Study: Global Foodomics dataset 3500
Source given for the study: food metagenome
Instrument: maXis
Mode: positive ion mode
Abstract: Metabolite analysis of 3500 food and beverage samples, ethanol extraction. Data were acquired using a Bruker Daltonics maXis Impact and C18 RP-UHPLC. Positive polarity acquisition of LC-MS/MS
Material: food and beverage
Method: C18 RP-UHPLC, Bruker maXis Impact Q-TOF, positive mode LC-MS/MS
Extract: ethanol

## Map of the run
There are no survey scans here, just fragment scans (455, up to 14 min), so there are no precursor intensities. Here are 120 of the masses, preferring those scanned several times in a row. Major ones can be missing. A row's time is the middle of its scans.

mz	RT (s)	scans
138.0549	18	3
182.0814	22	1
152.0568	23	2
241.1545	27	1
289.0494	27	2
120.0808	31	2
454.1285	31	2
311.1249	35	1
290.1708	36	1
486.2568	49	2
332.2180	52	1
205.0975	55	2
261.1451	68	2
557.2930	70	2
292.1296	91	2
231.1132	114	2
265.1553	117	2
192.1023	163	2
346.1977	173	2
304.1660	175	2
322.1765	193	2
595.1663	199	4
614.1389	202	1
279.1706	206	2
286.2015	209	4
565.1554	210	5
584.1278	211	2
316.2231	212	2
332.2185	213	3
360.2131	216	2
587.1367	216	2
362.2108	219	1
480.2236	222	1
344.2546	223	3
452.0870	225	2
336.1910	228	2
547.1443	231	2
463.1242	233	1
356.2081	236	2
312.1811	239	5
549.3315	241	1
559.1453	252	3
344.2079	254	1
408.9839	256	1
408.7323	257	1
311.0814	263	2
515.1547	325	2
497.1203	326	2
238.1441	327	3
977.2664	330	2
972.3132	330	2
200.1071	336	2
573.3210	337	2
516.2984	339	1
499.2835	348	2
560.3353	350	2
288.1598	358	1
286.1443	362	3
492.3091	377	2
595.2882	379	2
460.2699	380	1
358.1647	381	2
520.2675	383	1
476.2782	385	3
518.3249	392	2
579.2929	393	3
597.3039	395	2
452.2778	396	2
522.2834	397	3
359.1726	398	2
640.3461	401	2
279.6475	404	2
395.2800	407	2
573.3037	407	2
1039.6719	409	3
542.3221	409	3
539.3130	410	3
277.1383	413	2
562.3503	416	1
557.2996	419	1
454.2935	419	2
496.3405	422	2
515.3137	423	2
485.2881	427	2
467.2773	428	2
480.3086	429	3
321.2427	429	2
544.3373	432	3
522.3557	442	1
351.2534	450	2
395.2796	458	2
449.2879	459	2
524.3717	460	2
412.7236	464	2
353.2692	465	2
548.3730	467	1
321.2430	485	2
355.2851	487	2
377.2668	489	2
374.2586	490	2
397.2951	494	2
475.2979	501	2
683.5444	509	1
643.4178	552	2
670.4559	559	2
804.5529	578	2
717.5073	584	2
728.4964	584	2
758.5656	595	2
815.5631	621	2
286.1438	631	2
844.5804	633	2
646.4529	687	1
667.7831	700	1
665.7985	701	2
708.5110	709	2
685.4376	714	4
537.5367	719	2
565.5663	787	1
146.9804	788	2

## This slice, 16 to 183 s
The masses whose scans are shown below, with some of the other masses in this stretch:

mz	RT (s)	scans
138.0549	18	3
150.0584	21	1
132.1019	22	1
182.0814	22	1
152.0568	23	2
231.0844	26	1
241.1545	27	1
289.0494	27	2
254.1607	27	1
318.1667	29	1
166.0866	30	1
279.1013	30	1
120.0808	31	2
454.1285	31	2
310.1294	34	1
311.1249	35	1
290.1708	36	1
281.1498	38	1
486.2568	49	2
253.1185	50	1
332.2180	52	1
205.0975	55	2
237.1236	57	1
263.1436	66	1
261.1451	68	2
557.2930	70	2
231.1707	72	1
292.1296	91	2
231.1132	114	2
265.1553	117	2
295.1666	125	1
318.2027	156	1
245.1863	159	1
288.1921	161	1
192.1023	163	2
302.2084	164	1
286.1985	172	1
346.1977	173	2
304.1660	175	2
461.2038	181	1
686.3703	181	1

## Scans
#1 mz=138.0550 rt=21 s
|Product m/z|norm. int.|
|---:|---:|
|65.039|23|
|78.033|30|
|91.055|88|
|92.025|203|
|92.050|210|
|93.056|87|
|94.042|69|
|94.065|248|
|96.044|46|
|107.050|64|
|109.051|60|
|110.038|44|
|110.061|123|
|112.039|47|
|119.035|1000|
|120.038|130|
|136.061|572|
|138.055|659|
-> Ion formula C7H8NO2+; adduct and structure open. Some main peaks are unassigned, so the spectrum may be mixed.

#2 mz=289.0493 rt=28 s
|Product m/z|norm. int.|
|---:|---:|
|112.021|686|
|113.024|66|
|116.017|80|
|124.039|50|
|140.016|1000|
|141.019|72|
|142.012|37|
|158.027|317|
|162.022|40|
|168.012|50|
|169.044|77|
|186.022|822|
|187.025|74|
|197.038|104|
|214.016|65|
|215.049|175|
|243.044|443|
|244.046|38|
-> Ion C10H13N2O6S+, likely [M+H]+ of C10H12N2O6S; structure open. (p = 0.90). Class: Carboxylic acids and derivatives.
Assigned peaks:
  112.021: C5H6NS+
  116.017: C4H6NOS+
  124.039: C6H6NO2+
  140.016: C6H6NOS+
  158.027: C6H8NO2S+
  162.022: C5H8NO3S+
  168.012: C7H6NO2S+
  169.044: C7H9N2OS+
  186.022: C7H8NO3S+
  197.038: C8H9N2O2S+ (C2H4O4 lost)
  214.016: C8H8NO4S+ (C2H5NO2 lost)
  215.049: C8H11N2O3S+ (C2H2O3 lost)
  243.044: C9H11N2O4S+ (CH2O2 lost)

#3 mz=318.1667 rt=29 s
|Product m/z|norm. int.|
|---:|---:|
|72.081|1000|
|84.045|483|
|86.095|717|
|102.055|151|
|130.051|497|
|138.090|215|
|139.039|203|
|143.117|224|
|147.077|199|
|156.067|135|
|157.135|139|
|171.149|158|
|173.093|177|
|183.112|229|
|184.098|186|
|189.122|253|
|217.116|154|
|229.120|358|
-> Ion formula C13H24N3O6+; adduct and structure open. (p = 0.98).
Assigned peaks:
  72.081: C4H10N+
  84.045: C4H6NO+
  102.055: C4H8NO2+
  130.051: C5H8NO3+
  139.039: C7H7O3+
  143.117: C7H15N2O+
  147.077: C5H11N2O3+
  156.067: C10H8N2+•
  171.149: C9H19N2O+
  173.093: C7H13N2O3+
  183.112: C9H15N2O2+
  184.098: C9H14NO3+
Candidates for C13H23N3O6 [M+H]+, with the chance of each:
  Glu-Val-Ala, CC(NC(=O)C(NC(=O)C(N)CCC(=O)O)C(C)C)C(=O)O 0.09
  gamma-Glu-Leu-Gly, CC(C)CC(NC(=O)CCC(N)C(=O)O)C(=O)NCC(=O)O 0.06
  Ala-Val-Glu, CC(N)C(=O)NC(C(=O)NC(CCC(=O)O)C(=O)O)C(C)C 0.06
  Val-Glu-Ala, CC(NC(=O)C(CCC(=O)O)NC(=O)C(N)C(C)C)C(=O)O 0.06
  something else 0.73

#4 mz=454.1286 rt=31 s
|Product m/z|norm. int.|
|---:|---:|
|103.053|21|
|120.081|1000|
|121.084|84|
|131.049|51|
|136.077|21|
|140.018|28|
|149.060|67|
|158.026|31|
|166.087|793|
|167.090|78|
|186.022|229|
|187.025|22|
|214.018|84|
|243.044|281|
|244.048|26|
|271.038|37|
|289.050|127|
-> Low-mass fragments fit 166.087 C9H12NO2+, 120.081 C8H10N+. Possible markers: 120.081 (phenylalanine immonium).

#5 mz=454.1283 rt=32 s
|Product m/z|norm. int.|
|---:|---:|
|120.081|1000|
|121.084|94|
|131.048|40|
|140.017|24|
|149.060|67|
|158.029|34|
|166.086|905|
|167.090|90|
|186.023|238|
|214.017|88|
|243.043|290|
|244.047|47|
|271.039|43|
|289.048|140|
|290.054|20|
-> Ranked ion formulas (unconfirmed): C19H24N3O8S+, score 0.72. If right, neutral C19H23N3O8S, [M+H]+. Under C19H24N3O8S+: assigned product ions: 214.017 C8H8NO4S+, 186.023 C7H8NO3S+, 166.086 C9H12NO2+, 149.060 C9H9O2+, 120.081 C8H10N+.

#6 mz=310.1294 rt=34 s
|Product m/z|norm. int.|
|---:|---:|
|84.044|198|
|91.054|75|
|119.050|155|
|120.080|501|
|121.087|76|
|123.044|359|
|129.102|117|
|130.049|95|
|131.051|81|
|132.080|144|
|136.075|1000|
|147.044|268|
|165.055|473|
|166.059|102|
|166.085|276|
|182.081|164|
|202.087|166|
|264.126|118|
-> Ion formula C15H20NO6+; adduct and structure open. (p = 0.99). Class: Carboxylic acids and derivatives.
Assigned peaks:
  84.044: C4H6NO+
  91.054: C7H7+
  119.050: C8H7O+
  120.080: C8H10N+
  123.044: C7H7O2+
  132.080: C9H10N+
  136.075: C8H10NO+
  147.044: C9H7O2+
  165.055: C9H9O3+
  182.081: C9H12NO3+
  202.087: C12H12NO2+
Candidates for C15H21NO7 [M+H-H2O]+, with the chance of each:
  O=CC(NC(Cc1ccccc1)C(=O)O)C(O)C(O)C(O)CO 0.27
  something else 0.73

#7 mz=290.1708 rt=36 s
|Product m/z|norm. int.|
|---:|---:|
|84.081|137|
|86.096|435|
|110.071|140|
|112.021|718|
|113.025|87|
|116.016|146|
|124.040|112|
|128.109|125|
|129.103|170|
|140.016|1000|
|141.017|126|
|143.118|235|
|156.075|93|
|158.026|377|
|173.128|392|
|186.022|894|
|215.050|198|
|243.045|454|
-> Ion formula C12H24N3O5+; adduct and structure open. This scan alone may not settle the call. Some main peaks are unassigned, so the spectrum may be mixed.

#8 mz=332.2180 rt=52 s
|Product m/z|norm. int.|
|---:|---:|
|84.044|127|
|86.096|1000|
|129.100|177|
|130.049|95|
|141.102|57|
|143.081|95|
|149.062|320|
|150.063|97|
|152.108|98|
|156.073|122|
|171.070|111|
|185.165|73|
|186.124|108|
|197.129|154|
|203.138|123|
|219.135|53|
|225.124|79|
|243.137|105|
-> Ion formula probably C15H30N3O5+. (p = 0.71).
Assigned peaks:
  84.044: C4H6NO+
  86.096: C5H12N+
  141.102: C7H13N2O+
  143.081: C6H11N2O2+
  185.165: C10H21N2O+
  186.124: C8H16N3O2+
  197.129: C10H17N2O2+
  203.138: C9H19N2O3+
  219.135: C9H19N2O4+
Candidates for C15H29N3O5 [M+H]+, with the chance of each:
  Marimastat, CNC(=O)C(NC(=O)C(CC(C)C)C(O)C(=O)NO)C(C)(C)C 0.23
  Ile-Ile-Ser, CCC(C)C(N)C(=O)NC(C(=O)NC(CO)C(=O)O)C(C)CC 0.11
  Ile-Ser-Ile, CCC(C)C(N)C(=O)NC(CO)C(=O)NC(C(=O)O)C(C)CC 0.08
  Ile-Leu-Ser, CCC(C)C(N)C(=O)NC(CC(C)C)C(=O)NC(CO)C(=O)O 0.05
  Ile-Ser-Leu, CCC(C)C(N)C(=O)NC(CO)C(=O)NC(CC(C)C)C(=O)O 0.04
  something else 0.49

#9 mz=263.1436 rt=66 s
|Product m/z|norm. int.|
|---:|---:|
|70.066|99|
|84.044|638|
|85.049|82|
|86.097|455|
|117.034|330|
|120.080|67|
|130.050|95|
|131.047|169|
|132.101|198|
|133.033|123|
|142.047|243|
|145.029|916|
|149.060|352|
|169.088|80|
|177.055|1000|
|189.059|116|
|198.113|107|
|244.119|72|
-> Ion formula probably C11H23N2O3S+. This scan alone may not settle the call. Some main peaks are unassigned, so the spectrum may be mixed.

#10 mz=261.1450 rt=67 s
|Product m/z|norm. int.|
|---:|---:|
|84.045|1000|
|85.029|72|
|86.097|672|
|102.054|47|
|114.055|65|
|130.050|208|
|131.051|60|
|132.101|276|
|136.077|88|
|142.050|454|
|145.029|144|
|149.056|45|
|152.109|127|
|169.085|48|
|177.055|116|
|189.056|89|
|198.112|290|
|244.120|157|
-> Likely gamma-Glutamylleucine, CC(C)CC(NC(=O)CCC(N)C(=O)O)C(=O)O or a close isomer (C11H20N2O5, [M+H]+). (p = 0.89). Class: Carboxylic acids and derivatives.
Assigned peaks:
  84.045: C4H6NO+
  85.029: C4H5O2+
  86.097: C5H12N+
  114.055: C5H8NO2+
  130.050: C5H8NO3+
  132.101: C6H14NO2+
  142.050: C6H8NO3+
  149.056: C4H9N2O4+
Candidates for C11H20N2O5 [M+H]+, with the chance of each:
  gamma-Glutamylleucine, CC(C)CC(NC(=O)CCC(N)C(=O)O)C(=O)O 0.47
  gamma-Glu-Ile, CCC(C)C(NC(=O)CCC(N)C(=O)O)C(=O)O 0.05
  CC(C)CC(NC(CCC(N)=O)C(=O)O)C(=O)O 0.04
  Glu-Leu, CC(C)CC(NC(=O)C(N)CCC(=O)O)C(=O)O 0.03
  something else 0.41

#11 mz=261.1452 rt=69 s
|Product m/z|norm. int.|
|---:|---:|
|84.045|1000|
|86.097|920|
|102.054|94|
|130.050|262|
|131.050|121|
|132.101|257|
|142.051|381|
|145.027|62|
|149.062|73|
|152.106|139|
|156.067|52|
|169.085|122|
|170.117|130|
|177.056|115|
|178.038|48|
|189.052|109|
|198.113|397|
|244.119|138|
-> Likely gamma-Glutamylleucine, CC(C)CC(NC(=O)CCC(N)C(=O)O)C(=O)O or a close isomer (C11H20N2O5, [M+H]+). (p = 0.89). Class: Carboxylic acids and derivatives.
Assigned peaks:
  84.045: C4H6NO+
  86.097: C5H12N+
  102.054: C4H8NO2+
  130.050: C5H8NO3+
  131.050: C9H7O+
  132.101: C6H14NO2+
  142.051: C6H8NO3+
  169.085: C9H13O3+ (C2H8N2O2 lost)
  170.117: C9H16NO2+ (C2H5NO3 lost)
  189.052: C6H9N2O5+ (C5H12 lost)
  198.113: C10H16NO3+ (CH5NO2 lost)
Candidates for C11H20N2O5 [M+H]+, with the chance of each:
  gamma-Glutamylleucine, CC(C)CC(NC(=O)CCC(N)C(=O)O)C(=O)O 0.47
  gamma-Glu-Ile, CCC(C)C(NC(=O)CCC(N)C(=O)O)C(=O)O 0.05
  CC(C)CC(NC(CCC(N)=O)C(=O)O)C(=O)O 0.04
  Glu-Leu, CC(C)CC(NC(=O)C(N)CCC(=O)O)C(=O)O 0.03
  something else 0.41

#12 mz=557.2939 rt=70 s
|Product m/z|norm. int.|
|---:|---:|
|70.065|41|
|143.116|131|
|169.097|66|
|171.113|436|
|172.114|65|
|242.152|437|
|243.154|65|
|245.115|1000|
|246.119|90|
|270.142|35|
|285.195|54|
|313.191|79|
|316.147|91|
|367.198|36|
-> Ion formula probably C24H41N6O9+. This ion alone may not settle the call. (p = 0.50).
Assigned peaks:
  70.065: C4H8N+
  169.097: C8H13N2O2+
  171.113: C8H15N2O2+
  245.115: C11H13N6O+
  313.191: C19H25N2O2+
  316.147: C8H22N5O8+

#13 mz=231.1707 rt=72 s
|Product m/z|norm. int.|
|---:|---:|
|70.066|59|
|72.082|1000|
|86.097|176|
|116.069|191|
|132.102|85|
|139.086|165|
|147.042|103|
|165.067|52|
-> Ion C11H23N2O3+, likely [M+H]+ of C11H22N2O3; structure open. (p = 0.93). Class: Carboxylic acids and derivatives. This scan alone may not settle the call.
Assigned peaks:
  70.066: C4H8N+
  72.082: C4H10N+
  86.097: C5H12N+
  132.102: C6H14NO2+ (C5H9NO lost)
Candidates for C11H22N2O3 [M+H]+, with the chance of each:
  Valylleucine, CC(C)CC(NC(=O)C(N)C(C)C)C(=O)O 0.07
  ValylIsoleucine, CCC(C)C(NC(=O)C(N)C(C)C)C(=O)O 0.04
  something else 0.89

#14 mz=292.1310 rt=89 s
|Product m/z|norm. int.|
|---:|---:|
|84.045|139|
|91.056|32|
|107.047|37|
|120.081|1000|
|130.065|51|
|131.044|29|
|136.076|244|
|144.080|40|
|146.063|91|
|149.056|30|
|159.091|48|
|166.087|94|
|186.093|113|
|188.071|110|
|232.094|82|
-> Ion formula probably C14H18N3O4+. This scan alone may not settle the call. (p = 0.78).
Assigned peaks:
  84.045: C4H6NO+
  120.081: C8H10N+
  130.065: C9H8N+
  136.076: C8H10NO+
  166.087: C9H12NO2+
  188.071: C11H10NO2+
Candidates for C14H17N3O4 [M+H]+, with the chance of each:
  NC(CO)C(=O)NC(Cc1c[nH]c2ccccc12)C(=O)O 0.27
  something else 0.73

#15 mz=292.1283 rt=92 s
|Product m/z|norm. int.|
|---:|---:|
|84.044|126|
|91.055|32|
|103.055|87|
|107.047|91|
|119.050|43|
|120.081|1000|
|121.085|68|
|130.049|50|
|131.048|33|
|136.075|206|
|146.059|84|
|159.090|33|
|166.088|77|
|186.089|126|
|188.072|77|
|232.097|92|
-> Ion formula probably C14H18N3O4+. This scan alone may not settle the call. (p = 0.83).
Assigned peaks:
  84.044: C4H6NO+
  103.055: C8H7+
  119.050: C8H7O+
  120.081: C8H10N+
  136.075: C8H10NO+
  232.097: C13H14NO3+ (CH4N2O lost)
Candidates for C14H17N3O4 [M+H]+, with the chance of each:
  NC(CO)C(=O)NC(Cc1c[nH]c2ccccc12)C(=O)O 0.27
  something else 0.73

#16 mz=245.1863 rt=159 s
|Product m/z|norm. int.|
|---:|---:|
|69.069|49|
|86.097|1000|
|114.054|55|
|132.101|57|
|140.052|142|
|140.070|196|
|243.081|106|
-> [M+H]+ of C12H24N2O3; a weak lead is Leucylleucine, CC(C)CC(N)C(=O)NC(CC(C)C)C(=O)O or something close to it. (p = 0.64). Class: Carboxylic acids and derivatives. This scan alone may not settle the call.
Assigned peaks:
  69.069: C5H9+
  86.097: C5H12N+
Candidates for C12H24N2O3 [M+H]+, with the chance of each:
  Leucylleucine, CC(C)CC(N)C(=O)NC(CC(C)C)C(=O)O 0.11
  Isoleucylisoleucine, CCC(C)C(N)C(=O)NC(C(=O)O)C(C)CC 0.05
  H-Leu-Ile-OH, CCC(C)C(NC(=O)C(N)CC(C)C)C(=O)O 0.05
  H-Ile-Leu-OH, CCC(C)C(N)C(=O)NC(CC(C)C)C(=O)O 0.03
  something else 0.76

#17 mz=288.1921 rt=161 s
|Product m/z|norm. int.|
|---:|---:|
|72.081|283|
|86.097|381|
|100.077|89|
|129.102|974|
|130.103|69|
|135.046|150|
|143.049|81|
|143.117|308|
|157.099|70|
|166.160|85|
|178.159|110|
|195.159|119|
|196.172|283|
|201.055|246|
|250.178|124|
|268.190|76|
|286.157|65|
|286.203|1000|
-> Ion formula C13H26N3O4+; adduct and structure open. This scan alone may not settle the call.

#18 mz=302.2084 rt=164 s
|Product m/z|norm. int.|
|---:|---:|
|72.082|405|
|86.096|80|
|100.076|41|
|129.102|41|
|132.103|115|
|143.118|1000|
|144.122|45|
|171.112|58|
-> Ion C14H28N3O4+, likely [M+H]+ of C14H27N3O4; structure open. (p = 0.98).
Assigned peaks:
  72.082: C4H10N+
  86.096: C5H12N+
  100.076: C5H10NO+
  129.102: C6H13N2O+
  132.103: C6H14NO2+
  143.118: C7H15N2O+
  171.112: C8H15N2O2+
Candidates for C14H27N3O4 [M+H]+, with the chance of each:
  Ala-Val-Ile, CCC(C)C(NC(=O)C(NC(=O)C(C)N)C(C)C)C(=O)O 0.18
  Ala-Val-Leu, CC(C)CC(NC(=O)C(NC(=O)C(C)N)C(C)C)C(=O)O 0.12
  something else 0.70

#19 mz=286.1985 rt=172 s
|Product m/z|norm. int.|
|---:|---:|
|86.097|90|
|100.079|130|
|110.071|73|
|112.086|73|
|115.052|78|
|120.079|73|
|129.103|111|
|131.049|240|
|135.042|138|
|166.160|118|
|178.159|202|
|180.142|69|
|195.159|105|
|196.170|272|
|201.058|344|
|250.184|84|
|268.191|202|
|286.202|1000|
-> Low-mass fragments fit 110.071 C5H8N3+. Possible markers: 110.071 (histidine immonium).

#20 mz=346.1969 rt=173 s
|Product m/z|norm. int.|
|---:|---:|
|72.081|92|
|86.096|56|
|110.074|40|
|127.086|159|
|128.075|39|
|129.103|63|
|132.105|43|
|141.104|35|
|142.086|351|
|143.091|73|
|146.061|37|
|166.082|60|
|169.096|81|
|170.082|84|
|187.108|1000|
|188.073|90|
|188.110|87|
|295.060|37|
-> Ion C15H28N3O6+, likely [M+H]+ of C15H27N3O6; structure open. This scan alone may not settle the call. (p = 0.92).
Assigned peaks:
  72.081: C4H10N+
  86.096: C5H12N+
  127.086: C6H11N2O+
  129.103: C6H13N2O+
  142.086: C7H12NO2+
  166.082: C4H12N3O4+
  170.082: C8H12NO3+
  187.108: C8H15N2O3+

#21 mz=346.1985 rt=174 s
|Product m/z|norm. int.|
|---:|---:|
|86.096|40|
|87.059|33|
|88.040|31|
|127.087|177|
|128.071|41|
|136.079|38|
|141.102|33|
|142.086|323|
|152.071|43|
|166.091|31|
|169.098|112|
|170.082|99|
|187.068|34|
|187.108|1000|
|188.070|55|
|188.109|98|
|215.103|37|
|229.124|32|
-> [M+H]+ of C15H27N3O6; a weak lead is Asp-Val-Leu, CC(C)CC(NC(=O)C(NC(=O)C(N)CC(=O)O)C(C)C)C(=O)O or something close to it. (p = 0.51). Class: Polypeptides.
Assigned peaks:
  86.096: C5H12N+
  127.087: C6H11N2O+
  128.071: C6H10NO2+
  142.086: C7H12NO2+
  152.071: C8H10NO2+
  169.098: C8H13N2O2+
  187.108: C8H15N2O3+
  188.070: C11H10NO2+
Candidates for C15H27N3O6 [M+H]+, with the chance of each:
  Asp-Val-Leu, CC(C)CC(NC(=O)C(NC(=O)C(N)CC(=O)O)C(C)C)C(=O)O 0.18
  Asp-Val-Ile, CCC(C)C(NC(=O)C(NC(=O)C(N)CC(=O)O)C(C)C)C(=O)O 0.08
  something else 0.74

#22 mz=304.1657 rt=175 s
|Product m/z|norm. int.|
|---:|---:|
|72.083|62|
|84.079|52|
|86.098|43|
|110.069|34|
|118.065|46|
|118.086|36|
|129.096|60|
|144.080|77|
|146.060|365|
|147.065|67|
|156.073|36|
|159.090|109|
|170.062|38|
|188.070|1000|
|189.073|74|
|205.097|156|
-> [M+H]+ of C16H21N3O3; a weak lead is Val-trp, CC(C)C(N)C(=O)NC(Cc1c[nH]c2ccccc12)C(=O)O or something close to it. (p = 0.62). Class: Carboxylic acids and derivatives.
Assigned peaks:
  118.065: C8H8N+
  144.080: C10H10N+
  146.060: C9H8NO+
  188.070: C11H10NO2+
  205.097: C11H13N2O2+ (C5H9NO lost)

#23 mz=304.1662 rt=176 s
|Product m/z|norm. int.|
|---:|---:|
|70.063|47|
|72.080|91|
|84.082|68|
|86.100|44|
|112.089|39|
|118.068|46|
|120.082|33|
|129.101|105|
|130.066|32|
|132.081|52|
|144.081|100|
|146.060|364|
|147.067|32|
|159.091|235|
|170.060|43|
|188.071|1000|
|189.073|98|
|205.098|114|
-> [M+H]+ of C16H21N3O3; a weak lead is Val-trp, CC(C)C(N)C(=O)NC(Cc1c[nH]c2ccccc12)C(=O)O or something close to it. (p = 0.62). Class: Carboxylic acids and derivatives.
Assigned peaks:
  72.080: C4H10N+
  84.082: C5H10N+
  132.081: C9H10N+
  144.081: C10H10N+
  146.060: C9H8NO+
  159.091: C10H11N2+
  170.060: C11H8NO+
  188.071: C11H10NO2+
  205.098: C11H13N2O2+ (C5H9NO lost)

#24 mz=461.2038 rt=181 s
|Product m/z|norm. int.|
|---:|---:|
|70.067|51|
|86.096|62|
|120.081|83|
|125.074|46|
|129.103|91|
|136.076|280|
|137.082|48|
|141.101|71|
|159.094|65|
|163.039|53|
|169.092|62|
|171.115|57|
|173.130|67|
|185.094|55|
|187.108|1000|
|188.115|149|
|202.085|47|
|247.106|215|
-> Ion C22H29N4O7+, likely [M+H]+ of C22H28N4O7; structure open. (p = 0.78).
Assigned peaks:
  86.096: C5H12N+
  120.081: C8H10N+
  129.103: C6H13N2O+
  136.076: C8H10NO+
  163.039: C9H7O3+
  187.108: C8H15N2O3+
Candidates for C22H28N4O7 [M+H]+, with the chance of each:
  CC(NC(=O)C1CCCN1C(=O)C(Cc1ccc(O)cc1)NC(=O)C1CCC(=O)N1)C(=O)O (in silico) 0.12
  something else 0.88

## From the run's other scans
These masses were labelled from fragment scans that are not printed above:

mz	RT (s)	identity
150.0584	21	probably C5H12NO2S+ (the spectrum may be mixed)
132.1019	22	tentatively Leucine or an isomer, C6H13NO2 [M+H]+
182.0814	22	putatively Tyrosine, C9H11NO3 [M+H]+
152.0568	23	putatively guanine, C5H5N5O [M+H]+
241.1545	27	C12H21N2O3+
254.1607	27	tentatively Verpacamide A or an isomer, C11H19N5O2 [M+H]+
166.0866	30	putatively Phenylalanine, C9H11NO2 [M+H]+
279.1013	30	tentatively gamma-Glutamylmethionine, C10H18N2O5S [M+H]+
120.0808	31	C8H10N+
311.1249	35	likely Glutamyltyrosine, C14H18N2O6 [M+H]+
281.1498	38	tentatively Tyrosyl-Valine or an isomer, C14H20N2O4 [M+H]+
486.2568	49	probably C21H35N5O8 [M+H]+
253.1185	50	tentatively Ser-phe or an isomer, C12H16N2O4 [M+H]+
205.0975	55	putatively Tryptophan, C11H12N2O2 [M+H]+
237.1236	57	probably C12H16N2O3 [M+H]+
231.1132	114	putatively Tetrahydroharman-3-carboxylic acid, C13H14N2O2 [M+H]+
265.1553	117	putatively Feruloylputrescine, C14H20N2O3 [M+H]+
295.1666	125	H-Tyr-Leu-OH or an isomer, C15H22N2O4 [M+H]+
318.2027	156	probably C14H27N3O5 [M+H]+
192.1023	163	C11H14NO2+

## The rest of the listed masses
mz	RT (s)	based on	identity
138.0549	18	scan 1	probably C7H8NO2+ (the spectrum may be mixed)
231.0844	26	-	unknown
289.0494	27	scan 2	probably C10H12N2O6S [M+H]+
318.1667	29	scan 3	C13H24N3O6+
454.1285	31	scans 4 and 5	unknown
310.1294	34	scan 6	C15H20NO6+
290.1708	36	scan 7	probably C12H24N3O5+ (the spectrum may be mixed)
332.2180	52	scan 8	tentatively C15H30N3O5+
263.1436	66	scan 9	tentatively C11H23N2O3S+ (the spectrum may be mixed)
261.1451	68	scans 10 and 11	likely gamma-Glutamylleucine or an isomer, C11H20N2O5 [M+H]+
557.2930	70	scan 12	tentatively C24H41N6O9+
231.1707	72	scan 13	probably C11H22N2O3 [M+H]+
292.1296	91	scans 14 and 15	tentatively C14H18N3O4+
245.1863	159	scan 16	tentatively Leucylleucine or an isomer, C12H24N2O3 [M+H]+
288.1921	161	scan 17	probably C13H26N3O4+
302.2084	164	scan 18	probably C14H27N3O4 [M+H]+
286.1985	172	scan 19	unknown
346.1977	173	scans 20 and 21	tentatively Asp-Val-Leu or an isomer, C15H27N3O6 [M+H]+
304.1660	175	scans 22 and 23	tentatively Val-trp or an isomer, C16H21N3O3 [M+H]+
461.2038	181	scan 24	probably C22H28N4O7 [M+H]+
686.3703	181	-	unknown